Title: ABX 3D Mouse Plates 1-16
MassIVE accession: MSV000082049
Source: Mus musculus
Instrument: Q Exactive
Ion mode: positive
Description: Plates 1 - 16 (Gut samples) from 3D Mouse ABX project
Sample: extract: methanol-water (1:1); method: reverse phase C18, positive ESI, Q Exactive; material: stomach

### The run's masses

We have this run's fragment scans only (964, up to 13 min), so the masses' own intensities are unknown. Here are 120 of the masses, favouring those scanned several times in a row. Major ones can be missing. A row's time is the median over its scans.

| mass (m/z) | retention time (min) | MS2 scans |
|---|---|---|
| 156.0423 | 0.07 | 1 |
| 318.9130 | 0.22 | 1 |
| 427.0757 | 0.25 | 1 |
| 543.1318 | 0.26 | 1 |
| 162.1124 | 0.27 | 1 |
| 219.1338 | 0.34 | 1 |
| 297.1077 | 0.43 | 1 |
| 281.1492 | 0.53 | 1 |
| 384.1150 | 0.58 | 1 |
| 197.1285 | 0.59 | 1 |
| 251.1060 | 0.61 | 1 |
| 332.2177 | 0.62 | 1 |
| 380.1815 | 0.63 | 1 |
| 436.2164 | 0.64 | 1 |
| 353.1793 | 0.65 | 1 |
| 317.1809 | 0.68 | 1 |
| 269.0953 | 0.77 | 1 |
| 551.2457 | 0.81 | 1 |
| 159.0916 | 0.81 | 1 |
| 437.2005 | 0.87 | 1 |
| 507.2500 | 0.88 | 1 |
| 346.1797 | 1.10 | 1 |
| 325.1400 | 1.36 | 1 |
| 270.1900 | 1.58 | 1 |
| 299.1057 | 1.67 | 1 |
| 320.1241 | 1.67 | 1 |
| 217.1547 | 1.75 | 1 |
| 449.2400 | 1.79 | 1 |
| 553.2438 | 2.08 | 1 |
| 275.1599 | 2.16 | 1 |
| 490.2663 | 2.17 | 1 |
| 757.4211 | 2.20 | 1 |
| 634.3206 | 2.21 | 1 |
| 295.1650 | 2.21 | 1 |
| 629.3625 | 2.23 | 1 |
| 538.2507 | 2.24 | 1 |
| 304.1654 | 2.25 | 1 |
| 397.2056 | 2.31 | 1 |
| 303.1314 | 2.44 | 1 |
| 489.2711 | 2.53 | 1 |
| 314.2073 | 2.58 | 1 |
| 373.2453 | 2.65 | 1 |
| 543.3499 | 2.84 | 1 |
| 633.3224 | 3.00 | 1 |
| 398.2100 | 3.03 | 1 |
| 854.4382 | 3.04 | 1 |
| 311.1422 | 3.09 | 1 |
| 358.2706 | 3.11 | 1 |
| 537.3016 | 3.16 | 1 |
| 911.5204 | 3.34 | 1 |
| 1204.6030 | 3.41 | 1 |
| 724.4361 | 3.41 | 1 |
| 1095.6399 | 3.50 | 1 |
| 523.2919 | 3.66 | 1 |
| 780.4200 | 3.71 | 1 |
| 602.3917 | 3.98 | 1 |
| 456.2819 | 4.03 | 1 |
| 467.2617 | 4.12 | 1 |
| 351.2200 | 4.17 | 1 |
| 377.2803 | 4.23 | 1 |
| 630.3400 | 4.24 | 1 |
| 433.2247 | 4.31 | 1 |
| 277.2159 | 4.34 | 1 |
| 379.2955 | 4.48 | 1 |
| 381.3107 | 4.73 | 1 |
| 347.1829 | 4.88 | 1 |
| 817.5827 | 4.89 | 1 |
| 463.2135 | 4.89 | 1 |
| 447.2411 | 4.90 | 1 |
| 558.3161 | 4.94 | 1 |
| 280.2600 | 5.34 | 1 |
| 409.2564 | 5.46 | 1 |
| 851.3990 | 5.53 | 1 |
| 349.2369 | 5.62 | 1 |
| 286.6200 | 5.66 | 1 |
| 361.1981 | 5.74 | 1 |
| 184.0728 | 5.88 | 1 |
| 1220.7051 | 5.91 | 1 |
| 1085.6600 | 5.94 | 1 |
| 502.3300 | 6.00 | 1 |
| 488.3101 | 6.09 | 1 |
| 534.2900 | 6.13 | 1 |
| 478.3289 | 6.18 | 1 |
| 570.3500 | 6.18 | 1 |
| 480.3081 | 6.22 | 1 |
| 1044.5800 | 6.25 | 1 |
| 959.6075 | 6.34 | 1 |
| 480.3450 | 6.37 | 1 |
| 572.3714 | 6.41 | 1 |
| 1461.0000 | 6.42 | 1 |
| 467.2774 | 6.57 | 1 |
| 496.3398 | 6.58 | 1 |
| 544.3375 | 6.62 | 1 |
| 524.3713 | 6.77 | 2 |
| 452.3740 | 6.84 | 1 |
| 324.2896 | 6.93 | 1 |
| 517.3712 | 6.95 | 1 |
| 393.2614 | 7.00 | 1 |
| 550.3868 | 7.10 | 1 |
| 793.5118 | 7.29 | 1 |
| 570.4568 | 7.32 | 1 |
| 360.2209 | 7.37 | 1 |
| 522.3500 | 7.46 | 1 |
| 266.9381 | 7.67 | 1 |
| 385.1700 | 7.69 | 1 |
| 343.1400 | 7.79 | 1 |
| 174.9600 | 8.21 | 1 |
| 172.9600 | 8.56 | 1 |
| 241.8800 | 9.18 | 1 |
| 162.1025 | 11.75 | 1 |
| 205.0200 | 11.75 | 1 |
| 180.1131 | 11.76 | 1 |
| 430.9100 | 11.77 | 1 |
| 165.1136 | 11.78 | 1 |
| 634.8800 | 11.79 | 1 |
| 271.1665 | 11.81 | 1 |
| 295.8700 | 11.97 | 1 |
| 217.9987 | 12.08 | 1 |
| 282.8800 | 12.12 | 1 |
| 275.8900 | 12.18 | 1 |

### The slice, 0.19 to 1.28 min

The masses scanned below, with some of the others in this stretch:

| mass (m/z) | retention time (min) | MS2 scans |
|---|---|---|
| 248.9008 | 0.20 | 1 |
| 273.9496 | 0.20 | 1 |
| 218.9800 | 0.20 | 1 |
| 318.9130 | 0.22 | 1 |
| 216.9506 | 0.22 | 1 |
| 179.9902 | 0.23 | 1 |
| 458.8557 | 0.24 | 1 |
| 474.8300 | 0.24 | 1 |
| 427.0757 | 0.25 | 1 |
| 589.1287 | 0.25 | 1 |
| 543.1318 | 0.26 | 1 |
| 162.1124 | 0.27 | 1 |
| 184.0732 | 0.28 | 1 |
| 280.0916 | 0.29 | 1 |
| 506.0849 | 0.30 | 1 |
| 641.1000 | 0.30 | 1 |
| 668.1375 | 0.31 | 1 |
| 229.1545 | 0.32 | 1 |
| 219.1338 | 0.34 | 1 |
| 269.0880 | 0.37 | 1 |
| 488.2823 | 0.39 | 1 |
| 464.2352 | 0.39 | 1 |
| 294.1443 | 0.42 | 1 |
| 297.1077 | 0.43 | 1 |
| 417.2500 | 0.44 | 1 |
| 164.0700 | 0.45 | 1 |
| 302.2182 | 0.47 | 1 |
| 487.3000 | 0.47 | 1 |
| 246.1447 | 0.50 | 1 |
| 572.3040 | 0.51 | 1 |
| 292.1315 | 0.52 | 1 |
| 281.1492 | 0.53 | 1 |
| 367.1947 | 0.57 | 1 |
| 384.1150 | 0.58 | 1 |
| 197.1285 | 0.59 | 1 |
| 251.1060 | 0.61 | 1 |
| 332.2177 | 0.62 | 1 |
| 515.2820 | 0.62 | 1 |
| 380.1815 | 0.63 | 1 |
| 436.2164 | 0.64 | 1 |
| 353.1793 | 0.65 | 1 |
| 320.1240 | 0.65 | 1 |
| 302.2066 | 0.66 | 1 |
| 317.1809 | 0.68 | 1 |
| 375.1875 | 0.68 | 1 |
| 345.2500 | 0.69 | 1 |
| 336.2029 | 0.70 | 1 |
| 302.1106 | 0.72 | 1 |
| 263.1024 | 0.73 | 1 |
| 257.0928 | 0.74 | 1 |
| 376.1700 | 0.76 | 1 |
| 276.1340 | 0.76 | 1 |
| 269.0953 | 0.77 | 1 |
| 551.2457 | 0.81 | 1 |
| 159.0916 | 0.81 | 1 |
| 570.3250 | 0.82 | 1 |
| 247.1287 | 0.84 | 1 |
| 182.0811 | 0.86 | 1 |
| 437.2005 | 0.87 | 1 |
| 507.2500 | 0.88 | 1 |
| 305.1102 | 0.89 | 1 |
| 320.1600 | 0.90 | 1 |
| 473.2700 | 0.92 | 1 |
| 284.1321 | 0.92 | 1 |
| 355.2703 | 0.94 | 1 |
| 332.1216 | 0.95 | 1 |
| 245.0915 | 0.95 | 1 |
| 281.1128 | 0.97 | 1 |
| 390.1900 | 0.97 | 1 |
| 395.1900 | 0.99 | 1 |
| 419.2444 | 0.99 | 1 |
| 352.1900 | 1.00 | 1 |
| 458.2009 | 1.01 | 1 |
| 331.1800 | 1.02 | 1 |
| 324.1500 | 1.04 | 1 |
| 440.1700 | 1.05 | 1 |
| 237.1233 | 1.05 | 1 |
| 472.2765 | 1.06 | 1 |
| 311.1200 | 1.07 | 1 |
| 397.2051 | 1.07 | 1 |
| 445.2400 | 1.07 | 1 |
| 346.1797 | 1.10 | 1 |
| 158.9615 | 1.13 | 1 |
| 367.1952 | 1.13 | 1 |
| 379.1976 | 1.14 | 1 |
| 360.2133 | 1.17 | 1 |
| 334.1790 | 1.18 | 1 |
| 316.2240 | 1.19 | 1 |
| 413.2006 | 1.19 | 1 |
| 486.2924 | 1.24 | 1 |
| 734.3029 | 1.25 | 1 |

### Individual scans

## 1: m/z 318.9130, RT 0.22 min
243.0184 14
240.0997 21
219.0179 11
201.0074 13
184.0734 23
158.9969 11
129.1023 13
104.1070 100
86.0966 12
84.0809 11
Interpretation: Reads as inorganic or metal-containing ion. A better scan would help confirm this. Confidence 0.78.

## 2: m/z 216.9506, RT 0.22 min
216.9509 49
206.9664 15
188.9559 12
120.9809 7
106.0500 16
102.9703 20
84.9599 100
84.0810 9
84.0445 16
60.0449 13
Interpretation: Reads as inorganic or metal-containing ion. A better scan would help confirm this. Confidence 0.78.

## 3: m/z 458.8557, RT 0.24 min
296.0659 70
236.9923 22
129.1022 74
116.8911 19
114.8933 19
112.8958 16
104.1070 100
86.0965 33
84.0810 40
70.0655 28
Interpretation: Fragments with one fitting formula: 129.1022 C6H13N2O+, 104.1070 C5H14NO+, 86.0965 C5H12N+, 84.0810 C5H10N+, 70.0655 C4H8N+.

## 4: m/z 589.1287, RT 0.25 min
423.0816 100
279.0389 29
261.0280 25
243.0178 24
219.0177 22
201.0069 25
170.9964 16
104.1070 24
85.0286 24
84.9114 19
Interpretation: Fragments with one fitting formula: 104.1070 C5H14NO+, 85.0286 C4H5O2+.

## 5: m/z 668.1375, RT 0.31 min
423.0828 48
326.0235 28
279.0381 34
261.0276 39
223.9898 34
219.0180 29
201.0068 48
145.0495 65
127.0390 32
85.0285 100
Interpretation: Fragments with one fitting formula: 127.0390 C6H7O3+, 85.0285 C4H5O2+.

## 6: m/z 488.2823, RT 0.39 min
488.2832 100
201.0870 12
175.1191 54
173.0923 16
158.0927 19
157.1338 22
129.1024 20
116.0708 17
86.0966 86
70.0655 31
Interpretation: Ion C20H38N7O7+, likely [M+H]+ of C20H37N7O7; structure open. A better scan would help confirm this. Confidence 0.90.
Peaks: 70.0655: C4H8N+; 86.0966: C5H12N+; 116.0708: C5H10NO2+; 129.1024: C6H13N2O+; 157.1338: C8H17N2O+; 158.0927: C6H12N3O2+; 173.0923: C7H13N2O3+; 175.1191: C6H15N4O2+; 201.0870: C8H13N2O4+; 488.2832: C20H38N7O7+ precursor

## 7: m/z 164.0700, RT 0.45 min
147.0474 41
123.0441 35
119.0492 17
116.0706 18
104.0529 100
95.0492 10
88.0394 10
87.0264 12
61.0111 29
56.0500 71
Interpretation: Tentative composition C9H10NO2+. Another ion of the same compound would help confirm this.

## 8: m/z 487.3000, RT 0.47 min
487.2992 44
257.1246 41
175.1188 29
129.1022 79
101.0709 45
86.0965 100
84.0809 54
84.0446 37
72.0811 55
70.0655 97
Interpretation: Fragments with one fitting formula: 129.1022 C6H13N2O+, 101.0709 C4H9N2O+, 86.0965 C5H12N+, 84.0809 C5H10N+, 84.0446 C4H6NO+, 72.0811 C4H10N+, 70.0655 C4H8N+.

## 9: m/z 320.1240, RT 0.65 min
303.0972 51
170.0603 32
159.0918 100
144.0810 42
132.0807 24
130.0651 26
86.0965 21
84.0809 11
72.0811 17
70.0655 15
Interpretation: Composition C15H18N3O5+; not identified further. Confidence 1.00.
Peaks: 70.0655: C4H8N+; 72.0811: C4H10N+; 84.0809: C5H10N+; 86.0965: C5H12N+; 130.0651: C9H8N+ loss of C6H10N2O5; 132.0807: C9H10N+ loss of C6H8N2O5; 144.0810: C10H10N+ loss of C5H8N2O5; 159.0918: C10H11N2+ loss of C5H7NO5; 170.0603: C11H8NO+ loss of C4H10N2O4; 303.0972: C15H15N2O5+ loss of NH3

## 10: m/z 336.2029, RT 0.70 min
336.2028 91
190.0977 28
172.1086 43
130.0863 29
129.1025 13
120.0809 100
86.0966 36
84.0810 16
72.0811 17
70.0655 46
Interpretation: Ion C16H26N5O3+, likely [M+H]+ of C16H25N5O3; structure open. Confidence 0.98.
Peaks: 70.0655: C4H8N+; 72.0811: C4H10N+; 84.0810: C5H10N+; 86.0966: C5H12N+; 120.0809: C8H10N+; 129.1025: C6H13N2O+; 130.0863: C6H12NO2+; 172.1086: C7H14N3O2+ loss of C9H12N2O; 190.0977: C10H12N3O+ loss of C6H14N2O2; 336.2028: C16H26N5O3+ precursor
Structure candidates for C16H25N5O3 [M+H]+, most likely first: COC(=O)C(CCCNC(=N)N)NC(=O)C(N)Cc1ccccc1 (in silico): 0.12; N=C(N)NCCCCC(NC(=O)C(N)Cc1ccccc1)C(=O)O (in silico): 0.06; not listed: 0.82

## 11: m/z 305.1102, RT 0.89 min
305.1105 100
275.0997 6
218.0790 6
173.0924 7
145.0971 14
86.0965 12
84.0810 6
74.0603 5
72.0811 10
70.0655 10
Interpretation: Ion C13H18N2NaO5+, likely [M+Na]+ of C13H18N2O5; structure open. Confidence 0.88.
Peaks: 70.0655: C4H8N+; 72.0811: C4H10N+; 74.0603: C3H8NO+; 84.0810: C5H10N+; 86.0965: C5H12N+; 145.0971: C6H13N2O2+ loss of C7H5NaO3; 173.0924: C7H13N2O3+ loss of C6H5NaO2; 218.0790: C10H13NNaO3+ loss of C3H5NO2; 275.0997: C12H16N2NaO4+ loss of CH2O; 305.1105: C13H18N2NaO5+ precursor

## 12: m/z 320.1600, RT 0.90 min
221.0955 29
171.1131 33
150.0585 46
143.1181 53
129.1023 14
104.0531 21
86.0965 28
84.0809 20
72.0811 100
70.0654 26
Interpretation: Tentative composition C16H22N3O4+. A better scan would help confirm this. Confidence 0.70.
Peaks: 70.0654: C4H8N+; 72.0811: C4H10N+; 84.0809: C5H10N+; 86.0965: C5H12N+; 129.1023: C6H13N2O+ loss of C10H9NO3; 143.1181: C7H15N2O+ loss of C9H7NO3; 171.1131: C8H15N2O2+ loss of C8H7NO2; 221.0955: C14H11N3+•

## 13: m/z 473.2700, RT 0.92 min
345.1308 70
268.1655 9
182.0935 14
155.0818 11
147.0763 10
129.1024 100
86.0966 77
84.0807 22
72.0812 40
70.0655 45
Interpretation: Fragments with one fitting formula: 155.0818 C7H11N2O2+, 147.0763 C5H11N2O3+, 129.1024 C6H13N2O+, 86.0966 C5H12N+, 84.0807 C5H10N+, 72.0812 C4H10N+, 70.0655 C4H8N+.

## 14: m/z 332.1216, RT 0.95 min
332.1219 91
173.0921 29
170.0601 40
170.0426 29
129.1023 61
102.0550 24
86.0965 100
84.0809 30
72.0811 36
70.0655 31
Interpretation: Candidate ion formulas, none certain: C14H19N3NaO5+ 0.10. Fragments with one fitting formula: 173.0921 C7H13N2O3+, 129.1023 C6H13N2O+, 102.0550 C4H8NO2+, 86.0965 C5H12N+, 84.0809 C5H10N+, 72.0811 C4H10N+, 70.0655 C4H8N+.

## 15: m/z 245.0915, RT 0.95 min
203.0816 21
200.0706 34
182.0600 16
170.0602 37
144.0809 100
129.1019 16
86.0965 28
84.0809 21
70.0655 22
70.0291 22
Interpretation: Tentative composition C13H13N2O3+. A better scan would help confirm this. Confidence 0.84.
Peaks: 70.0291: C3H4NO+ loss of C10H9NO2; 70.0655: C4H8N+ loss of C9H5NO3; 144.0809: C10H10N+ loss of C3H3NO3; 170.0602: C11H8NO+ loss of C2H5NO2; 182.0600: C12H8NO+ loss of CH5NO2; 200.0706: C12H10NO2+ loss of CH3NO; 203.0816: C11H11N2O2+ loss of C2H2O
Structure candidates for C13H12N2O3 [M+H]+, most likely first: 2-[2-(1H-indol-3-yl)-4-oxoazetidin-1-yl]acetic acid, O=C(O)CN1C(=O)CC1c1c[nH]c2ccccc12: 0.09; O=Cn1c2c(c3ccccc31)CC(C(=O)O)NC2: 0.06; not listed: 0.85

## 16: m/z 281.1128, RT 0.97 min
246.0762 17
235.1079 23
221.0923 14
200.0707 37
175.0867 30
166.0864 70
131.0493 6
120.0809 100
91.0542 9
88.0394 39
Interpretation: C13H16N2O5, seen as [M+H]+. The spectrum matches Asp-Phe, NC(CC(=O)O)C(=O)NC(Cc1ccccc1)C(=O)O (MSI level 2).
Peaks: 88.0394: C3H6NO2+ loss of C10H11NO3; 91.0542: C7H7+ benzyl/tropylium; 120.0809: C8H10N+ phenylalanine immonium; 131.0493: C9H7O+ loss of C4H10N2O4; 166.0864: C9H12NO2+ (piece *NC(Cc1ccccc1)C(=O)O); 175.0867: C10H11N2O+ loss of C3H6O4; 200.0707: C12H10NO2+; 221.0923: C11H13N2O3+ (piece *C(N)C(=O)NC(Cc1ccccc1)C(=O)O); 235.1079: C12H15N2O3+ loss of CH2O2; 246.0762: C13H12NO4+ loss of H2O + NH3

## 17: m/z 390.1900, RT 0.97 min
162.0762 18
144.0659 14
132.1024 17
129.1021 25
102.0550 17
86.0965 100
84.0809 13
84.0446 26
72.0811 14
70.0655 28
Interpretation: Fragments with one fitting formula: 144.0659 C6H10NO3+, 132.1024 C6H14NO2+, 129.1021 C6H13N2O+, 102.0550 C4H8NO2+, 86.0965 C5H12N+, 84.0809 C5H10N+, 84.0446 C4H6NO+, 72.0811 C4H10N+, 70.0655 C4H8N+.

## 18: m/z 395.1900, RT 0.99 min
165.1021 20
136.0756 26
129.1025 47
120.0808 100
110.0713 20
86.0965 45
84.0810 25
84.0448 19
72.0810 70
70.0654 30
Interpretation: Ion C16H28N4NaO6+, likely [2M+Na]+ of C8H14N2O3; structure open. Another ion of the same compound would help confirm this. Confidence 0.74.
Peaks: 70.0654: C4H8N+; 72.0810: C4H10N+; 84.0448: C4H6NO+; 84.0810: C5H10N+; 86.0965: C5H12N+; 110.0713: C5H8N3+; 120.0808: C8H10N+; 129.1025: C6H13N2O+; 136.0756: C8H10NO+; 165.1021: C9H13N2O+

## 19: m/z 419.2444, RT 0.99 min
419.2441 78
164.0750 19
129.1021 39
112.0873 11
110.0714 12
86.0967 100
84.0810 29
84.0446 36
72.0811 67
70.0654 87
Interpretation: Candidate ion formulas, none certain: C25H31N4O2+ 0.56. Top candidate: [M+H]+ of C25H30N4O2. Assuming C25H31N4O2+: assigned ions: 129.1021 C6H13N2O+, 112.0873 C5H10N3+, 110.0714 C5H8N3+, 86.0967 C5H12N+, 84.0810 C5H10N+, 84.0446 C4H6NO+, 72.0811 C4H10N+, 70.0654 C4H8N+.

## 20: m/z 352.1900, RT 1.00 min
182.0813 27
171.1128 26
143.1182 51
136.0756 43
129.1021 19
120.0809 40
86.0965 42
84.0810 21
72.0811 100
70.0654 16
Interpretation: Candidate ion formulas, none certain: C14H30N3O5S+ 0.44. Fragments with one fitting formula: 171.1128 C8H15N2O2+, 143.1182 C7H15N2O+, 136.0756 C8H10NO+, 129.1021 C6H13N2O+, 120.0809 C8H10N+, 86.0965 C5H12N+, 84.0810 C5H10N+, 72.0811 C4H10N+, 70.0654 C4H8N+.

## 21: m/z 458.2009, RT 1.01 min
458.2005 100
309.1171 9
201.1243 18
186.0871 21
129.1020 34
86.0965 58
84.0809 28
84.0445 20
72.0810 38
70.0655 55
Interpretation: Ion C20H29N5NaO6+, likely [M+Na]+ of C20H29N5O6; structure open. Another ion of the same compound would help confirm this. Confidence 0.80.
Peaks: 70.0655: C4H8N+; 72.0810: C4H10N+; 84.0445: C4H6NO+; 84.0809: C5H10N+; 86.0965: C5H12N+; 129.1020: C6H13N2O+; 186.0871: C7H12N3O3+; 309.1171: C11H18N4NaO5+ loss of C9H11NO; 458.2005: C20H29N5NaO6+ precursor

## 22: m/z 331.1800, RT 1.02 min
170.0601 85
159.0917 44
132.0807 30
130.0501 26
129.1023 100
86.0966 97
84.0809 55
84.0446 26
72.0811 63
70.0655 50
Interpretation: Candidate ion formulas, none certain: C14H27N4O3S+ 0.48. Fragments with one fitting formula: 159.0917 C10H11N2+, 132.0807 C9H10N+, 130.0501 C5H8NO3+, 129.1023 C6H13N2O+, 86.0966 C5H12N+, 84.0809 C5H10N+, 84.0446 C4H6NO+, 72.0811 C4H10N+, 70.0655 C4H8N+.

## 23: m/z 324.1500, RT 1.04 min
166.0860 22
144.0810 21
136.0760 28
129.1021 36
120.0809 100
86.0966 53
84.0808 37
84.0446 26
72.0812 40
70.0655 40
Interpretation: Fragments with one fitting formula: 144.0810 C10H10N+, 120.0809 C8H10N+, 86.0966 C5H12N+, 84.0808 C5H10N+, 84.0446 C4H6NO+, 72.0812 C4H10N+, 70.0655 C4H8N+.

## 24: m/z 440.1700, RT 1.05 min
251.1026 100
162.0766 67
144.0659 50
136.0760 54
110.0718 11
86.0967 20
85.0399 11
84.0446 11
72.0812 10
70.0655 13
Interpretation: Fragments with one fitting formula: 144.0659 C6H10NO3+, 136.0760 C8H10NO+, 86.0967 C5H12N+, 85.0399 C3H5N2O+, 84.0446 C4H6NO+, 72.0812 C4H10N+, 70.0655 C4H8N+.

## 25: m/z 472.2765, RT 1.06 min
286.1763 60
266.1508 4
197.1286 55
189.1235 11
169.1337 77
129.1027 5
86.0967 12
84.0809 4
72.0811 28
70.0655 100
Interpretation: Ion C21H38N5O7+, likely [M+H]+ of C21H37N5O7; structure open. Confidence 0.83.
Peaks: 70.0655: C4H8N+; 72.0811: C4H10N+; 84.0809: C5H10N+; 86.0967: C5H12N+; 129.1027: C6H13N2O+; 169.1337: C9H17N2O+; 189.1235: C8H17N2O3+; 197.1286: C10H17N2O2+; 266.1508: C13H20N3O3+; 286.1763: C13H24N3O4+ loss of C8H14N2O3

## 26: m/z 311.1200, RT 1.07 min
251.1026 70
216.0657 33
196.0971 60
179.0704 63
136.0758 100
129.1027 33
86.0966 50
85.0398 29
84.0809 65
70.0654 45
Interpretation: Fragments with one fitting formula: 136.0758 C8H10NO+, 129.1027 C6H13N2O+, 86.0966 C5H12N+, 85.0398 C3H5N2O+, 84.0809 C5H10N+, 70.0654 C4H8N+.

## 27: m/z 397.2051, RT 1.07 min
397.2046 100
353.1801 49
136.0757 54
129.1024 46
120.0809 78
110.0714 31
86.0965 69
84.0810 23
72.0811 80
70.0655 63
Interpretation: Tentative composition C16H30N4NaO6+. Confidence 0.62.
Peaks: 70.0655: C4H8N+; 72.0811: C4H10N+; 84.0810: C5H10N+; 86.0965: C5H12N+; 110.0714: C5H8N3+; 120.0809: C8H10N+; 129.1024: C6H13N2O+; 136.0757: C8H10NO+; 353.1801: C14H26N4NaO5+ loss of C2H4O; 397.2046: C16H30N4NaO6+ precursor

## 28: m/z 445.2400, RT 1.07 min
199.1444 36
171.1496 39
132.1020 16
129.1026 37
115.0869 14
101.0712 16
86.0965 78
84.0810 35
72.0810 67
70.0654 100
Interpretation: Tentative composition C21H34N4NaO5+. Another ion of the same compound would help confirm this. Confidence 0.58.
Peaks: 70.0654: C4H8N+; 72.0810: C4H10N+; 84.0810: C5H10N+; 86.0965: C5H12N+; 101.0712: C4H9N2O+; 115.0869: C5H11N2O+; 129.1026: C6H13N2O+; 132.1020: C6H14NO2+; 171.1496: C9H19N2O+; 199.1444: C10H19N2O2+

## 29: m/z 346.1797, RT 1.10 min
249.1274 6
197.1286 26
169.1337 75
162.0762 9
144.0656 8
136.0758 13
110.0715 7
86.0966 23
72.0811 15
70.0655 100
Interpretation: Likely Pro-Val-Met, CSCCC(NC(=O)C(NC(=O)C1CCCN1)C(C)C)C(=O)O or a close isomer (C15H27N3O4S, [M+H]+). Confidence 0.72.
Peaks: 70.0655: C4H8N+; 72.0811: C4H10N+; 86.0966: C5H12N+; 110.0715: C5H8N3+; 136.0758: C8H10NO+; 144.0656: C6H10NO3+; 162.0762: C6H12NO4+ loss of C9H16N2S; 169.1337: C9H17N2O+ loss of C6H11NO3S; 197.1286: C10H17N2O2+ loss of C5H11NO2S; 249.1274: C10H21N2O3S+ loss of C5H7NO

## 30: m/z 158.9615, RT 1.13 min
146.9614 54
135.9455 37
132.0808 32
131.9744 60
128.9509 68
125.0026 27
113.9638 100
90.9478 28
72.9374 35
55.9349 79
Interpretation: Reads as salt cluster ion. Confidence 0.80.

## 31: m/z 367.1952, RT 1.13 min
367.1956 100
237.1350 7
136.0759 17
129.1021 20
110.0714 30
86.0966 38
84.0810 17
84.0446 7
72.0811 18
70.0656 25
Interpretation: Fragments with one fitting formula: 136.0759 C8H10NO+, 129.1021 C6H13N2O+, 110.0714 C5H8N3+, 86.0966 C5H12N+, 84.0810 C5H10N+, 84.0446 C4H6NO+, 72.0811 C4H10N+, 70.0656 C4H8N+.

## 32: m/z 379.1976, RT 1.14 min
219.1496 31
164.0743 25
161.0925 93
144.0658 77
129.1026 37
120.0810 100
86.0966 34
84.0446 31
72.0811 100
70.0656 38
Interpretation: Tentative composition C18H27N4O5+. Another ion of the same compound would help confirm this. Confidence 0.62.
Peaks: 70.0656: C4H8N+; 72.0811: C4H10N+; 84.0446: C4H6NO+; 86.0966: C5H12N+; 120.0810: C8H10N+; 129.1026: C6H13N2O+; 144.0658: C6H10NO3+; 161.0925: C6H13N2O3+; 219.1496: C13H19N2O+ loss of C5H8N2O4

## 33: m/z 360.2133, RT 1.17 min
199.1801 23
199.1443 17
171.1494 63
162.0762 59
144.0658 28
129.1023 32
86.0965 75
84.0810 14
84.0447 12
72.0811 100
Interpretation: [M+H]+ of C16H29N3O6; a weak lead is Val-Ile-Glu, CCC(C)C(NC(=O)C(N)C(C)C)C(=O)NC(CCC(=O)O)C(=O)O or something close to it. Confidence 0.51.
Peaks: 72.0811: C4H10N+; 84.0447: C4H6NO+; 84.0810: C5H10N+; 86.0965: C5H12N+; 129.1023: C6H13N2O+; 144.0658: C6H10NO3+; 162.0762: C6H12NO4+ loss of C10H18N2O2; 171.1494: C9H19N2O+ loss of C7H11NO5; 199.1443: C10H19N2O2+ loss of C6H11NO4; 199.1801: C11H23N2O+ loss of C5H7NO5

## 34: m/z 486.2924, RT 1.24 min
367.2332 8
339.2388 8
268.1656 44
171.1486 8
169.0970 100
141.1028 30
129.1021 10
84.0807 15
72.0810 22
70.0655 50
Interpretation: Tentative composition C22H40N5O7+. Confidence 0.69.
Peaks: 70.0655: C4H8N+; 72.0810: C4H10N+; 84.0807: C5H10N+; 129.1021: C6H13N2O+; 141.1028: C7H13N2O+; 169.0970: C8H13N2O2+; 171.1486: C9H19N2O+; 268.1656: C13H22N3O3+; 367.2332: C18H31N4O4+ loss of C4H9NO3

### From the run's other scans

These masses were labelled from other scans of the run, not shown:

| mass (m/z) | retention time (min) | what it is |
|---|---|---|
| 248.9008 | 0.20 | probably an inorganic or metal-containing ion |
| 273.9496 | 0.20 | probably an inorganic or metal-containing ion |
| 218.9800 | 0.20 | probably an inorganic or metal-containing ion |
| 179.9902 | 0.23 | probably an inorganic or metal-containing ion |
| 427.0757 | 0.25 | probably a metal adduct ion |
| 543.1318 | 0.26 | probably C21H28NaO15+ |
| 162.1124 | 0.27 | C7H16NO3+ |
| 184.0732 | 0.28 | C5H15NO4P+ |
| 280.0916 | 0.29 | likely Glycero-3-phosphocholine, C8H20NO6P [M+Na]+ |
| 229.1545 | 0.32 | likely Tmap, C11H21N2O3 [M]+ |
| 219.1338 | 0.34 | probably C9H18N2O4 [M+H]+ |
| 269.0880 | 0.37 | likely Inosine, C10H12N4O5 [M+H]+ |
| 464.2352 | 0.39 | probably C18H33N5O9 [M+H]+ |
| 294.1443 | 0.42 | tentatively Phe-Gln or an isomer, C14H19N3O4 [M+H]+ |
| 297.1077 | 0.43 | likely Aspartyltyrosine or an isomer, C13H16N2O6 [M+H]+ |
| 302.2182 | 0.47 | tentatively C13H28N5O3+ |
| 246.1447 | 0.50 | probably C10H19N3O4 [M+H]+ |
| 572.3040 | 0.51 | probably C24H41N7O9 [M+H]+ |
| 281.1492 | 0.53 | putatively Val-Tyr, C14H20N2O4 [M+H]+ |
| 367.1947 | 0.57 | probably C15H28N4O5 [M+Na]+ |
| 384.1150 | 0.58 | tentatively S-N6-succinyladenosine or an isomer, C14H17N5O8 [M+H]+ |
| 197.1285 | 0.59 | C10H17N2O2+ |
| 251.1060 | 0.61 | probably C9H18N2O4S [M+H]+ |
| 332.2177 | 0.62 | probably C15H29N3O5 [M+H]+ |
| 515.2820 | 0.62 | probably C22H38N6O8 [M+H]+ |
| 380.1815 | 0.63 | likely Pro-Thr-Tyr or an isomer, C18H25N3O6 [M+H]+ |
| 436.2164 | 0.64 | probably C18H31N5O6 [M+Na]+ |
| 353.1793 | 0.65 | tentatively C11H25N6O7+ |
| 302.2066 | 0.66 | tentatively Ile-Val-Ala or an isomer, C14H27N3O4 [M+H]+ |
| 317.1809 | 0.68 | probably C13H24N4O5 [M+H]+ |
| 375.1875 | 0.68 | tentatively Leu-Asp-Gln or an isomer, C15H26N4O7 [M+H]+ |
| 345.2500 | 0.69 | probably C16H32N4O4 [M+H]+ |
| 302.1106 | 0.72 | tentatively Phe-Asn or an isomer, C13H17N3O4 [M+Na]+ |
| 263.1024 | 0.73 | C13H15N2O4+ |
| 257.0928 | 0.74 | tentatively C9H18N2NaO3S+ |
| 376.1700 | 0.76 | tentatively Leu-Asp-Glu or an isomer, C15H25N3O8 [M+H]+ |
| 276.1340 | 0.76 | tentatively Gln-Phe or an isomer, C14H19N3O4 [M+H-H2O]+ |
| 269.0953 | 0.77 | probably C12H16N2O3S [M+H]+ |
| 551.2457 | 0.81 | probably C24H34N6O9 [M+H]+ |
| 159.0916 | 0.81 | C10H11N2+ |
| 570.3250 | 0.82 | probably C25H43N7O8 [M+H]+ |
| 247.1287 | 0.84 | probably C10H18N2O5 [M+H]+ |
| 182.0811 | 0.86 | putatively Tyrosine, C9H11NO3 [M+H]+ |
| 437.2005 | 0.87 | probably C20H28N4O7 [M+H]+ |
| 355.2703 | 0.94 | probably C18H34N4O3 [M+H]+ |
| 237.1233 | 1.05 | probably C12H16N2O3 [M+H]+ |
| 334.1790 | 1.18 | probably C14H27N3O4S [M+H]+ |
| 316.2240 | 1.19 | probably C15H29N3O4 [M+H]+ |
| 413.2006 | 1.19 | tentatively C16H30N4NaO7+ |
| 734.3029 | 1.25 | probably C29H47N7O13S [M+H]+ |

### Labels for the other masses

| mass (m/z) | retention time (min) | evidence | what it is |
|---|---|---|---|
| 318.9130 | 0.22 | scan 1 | probably an inorganic or metal-containing ion |
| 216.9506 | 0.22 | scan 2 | probably an inorganic or metal-containing ion |
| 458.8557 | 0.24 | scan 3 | no label |
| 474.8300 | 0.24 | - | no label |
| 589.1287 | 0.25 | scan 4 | no label |
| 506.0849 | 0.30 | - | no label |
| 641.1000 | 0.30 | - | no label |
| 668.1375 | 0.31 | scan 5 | no label |
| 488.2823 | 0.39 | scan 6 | probably C20H37N7O7 [M+H]+ |
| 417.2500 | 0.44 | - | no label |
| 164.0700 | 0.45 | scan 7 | tentatively C9H10NO2+ |
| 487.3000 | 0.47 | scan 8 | no label |
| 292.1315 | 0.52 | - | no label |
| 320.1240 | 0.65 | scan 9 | C15H18N3O5+ |
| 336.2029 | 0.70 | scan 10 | probably C16H25N5O3 [M+H]+ |
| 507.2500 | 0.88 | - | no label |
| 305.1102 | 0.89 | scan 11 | probably C13H18N2O5 [M+Na]+ |
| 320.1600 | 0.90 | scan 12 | tentatively C16H22N3O4+ |
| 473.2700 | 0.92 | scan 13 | no label |
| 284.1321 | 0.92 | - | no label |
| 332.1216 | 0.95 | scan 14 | no label |
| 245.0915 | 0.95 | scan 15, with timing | probably [M+H-2H2O]+ of the molecule that gives 281.1128 (putatively Asp-Phe) |
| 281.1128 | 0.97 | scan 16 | putatively Asp-Phe, C13H16N2O5 [M+H]+ |
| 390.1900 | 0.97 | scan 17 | no label |
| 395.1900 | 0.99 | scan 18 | probably C8H14N2O3 [2M+Na]+ |
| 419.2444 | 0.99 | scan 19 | no label |
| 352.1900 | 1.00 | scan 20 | no label |
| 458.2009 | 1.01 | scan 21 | probably C20H29N5O6 [M+Na]+ |
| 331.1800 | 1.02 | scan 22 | no label |
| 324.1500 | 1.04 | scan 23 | no label |
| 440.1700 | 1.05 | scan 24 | no label |
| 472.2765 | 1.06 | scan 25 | probably C21H37N5O7 [M+H]+ |
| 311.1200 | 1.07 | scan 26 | no label |
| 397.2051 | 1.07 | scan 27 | tentatively C16H30N4NaO6+ |
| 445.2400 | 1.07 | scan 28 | tentatively C21H34N4NaO5+ |
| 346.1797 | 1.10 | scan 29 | likely Pro-Val-Met or an isomer, C15H27N3O4S [M+H]+ |
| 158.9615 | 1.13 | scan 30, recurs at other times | probably a salt cluster ion (perhaps background, or a peak's tail) |
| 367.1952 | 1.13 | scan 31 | no label |
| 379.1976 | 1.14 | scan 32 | tentatively C18H27N4O5+ |
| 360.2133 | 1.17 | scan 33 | tentatively Val-Ile-Glu or an isomer, C16H29N3O6 [M+H]+ |
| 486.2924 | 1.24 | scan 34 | tentatively C22H40N5O7+ |

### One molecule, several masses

- At 0.97 min, 2 masses probably come from one molecule, putatively Asp-Phe (C13H16N2O5): 281.1128 [M+H]+ and 245.0915 [M+H-2H2O]+.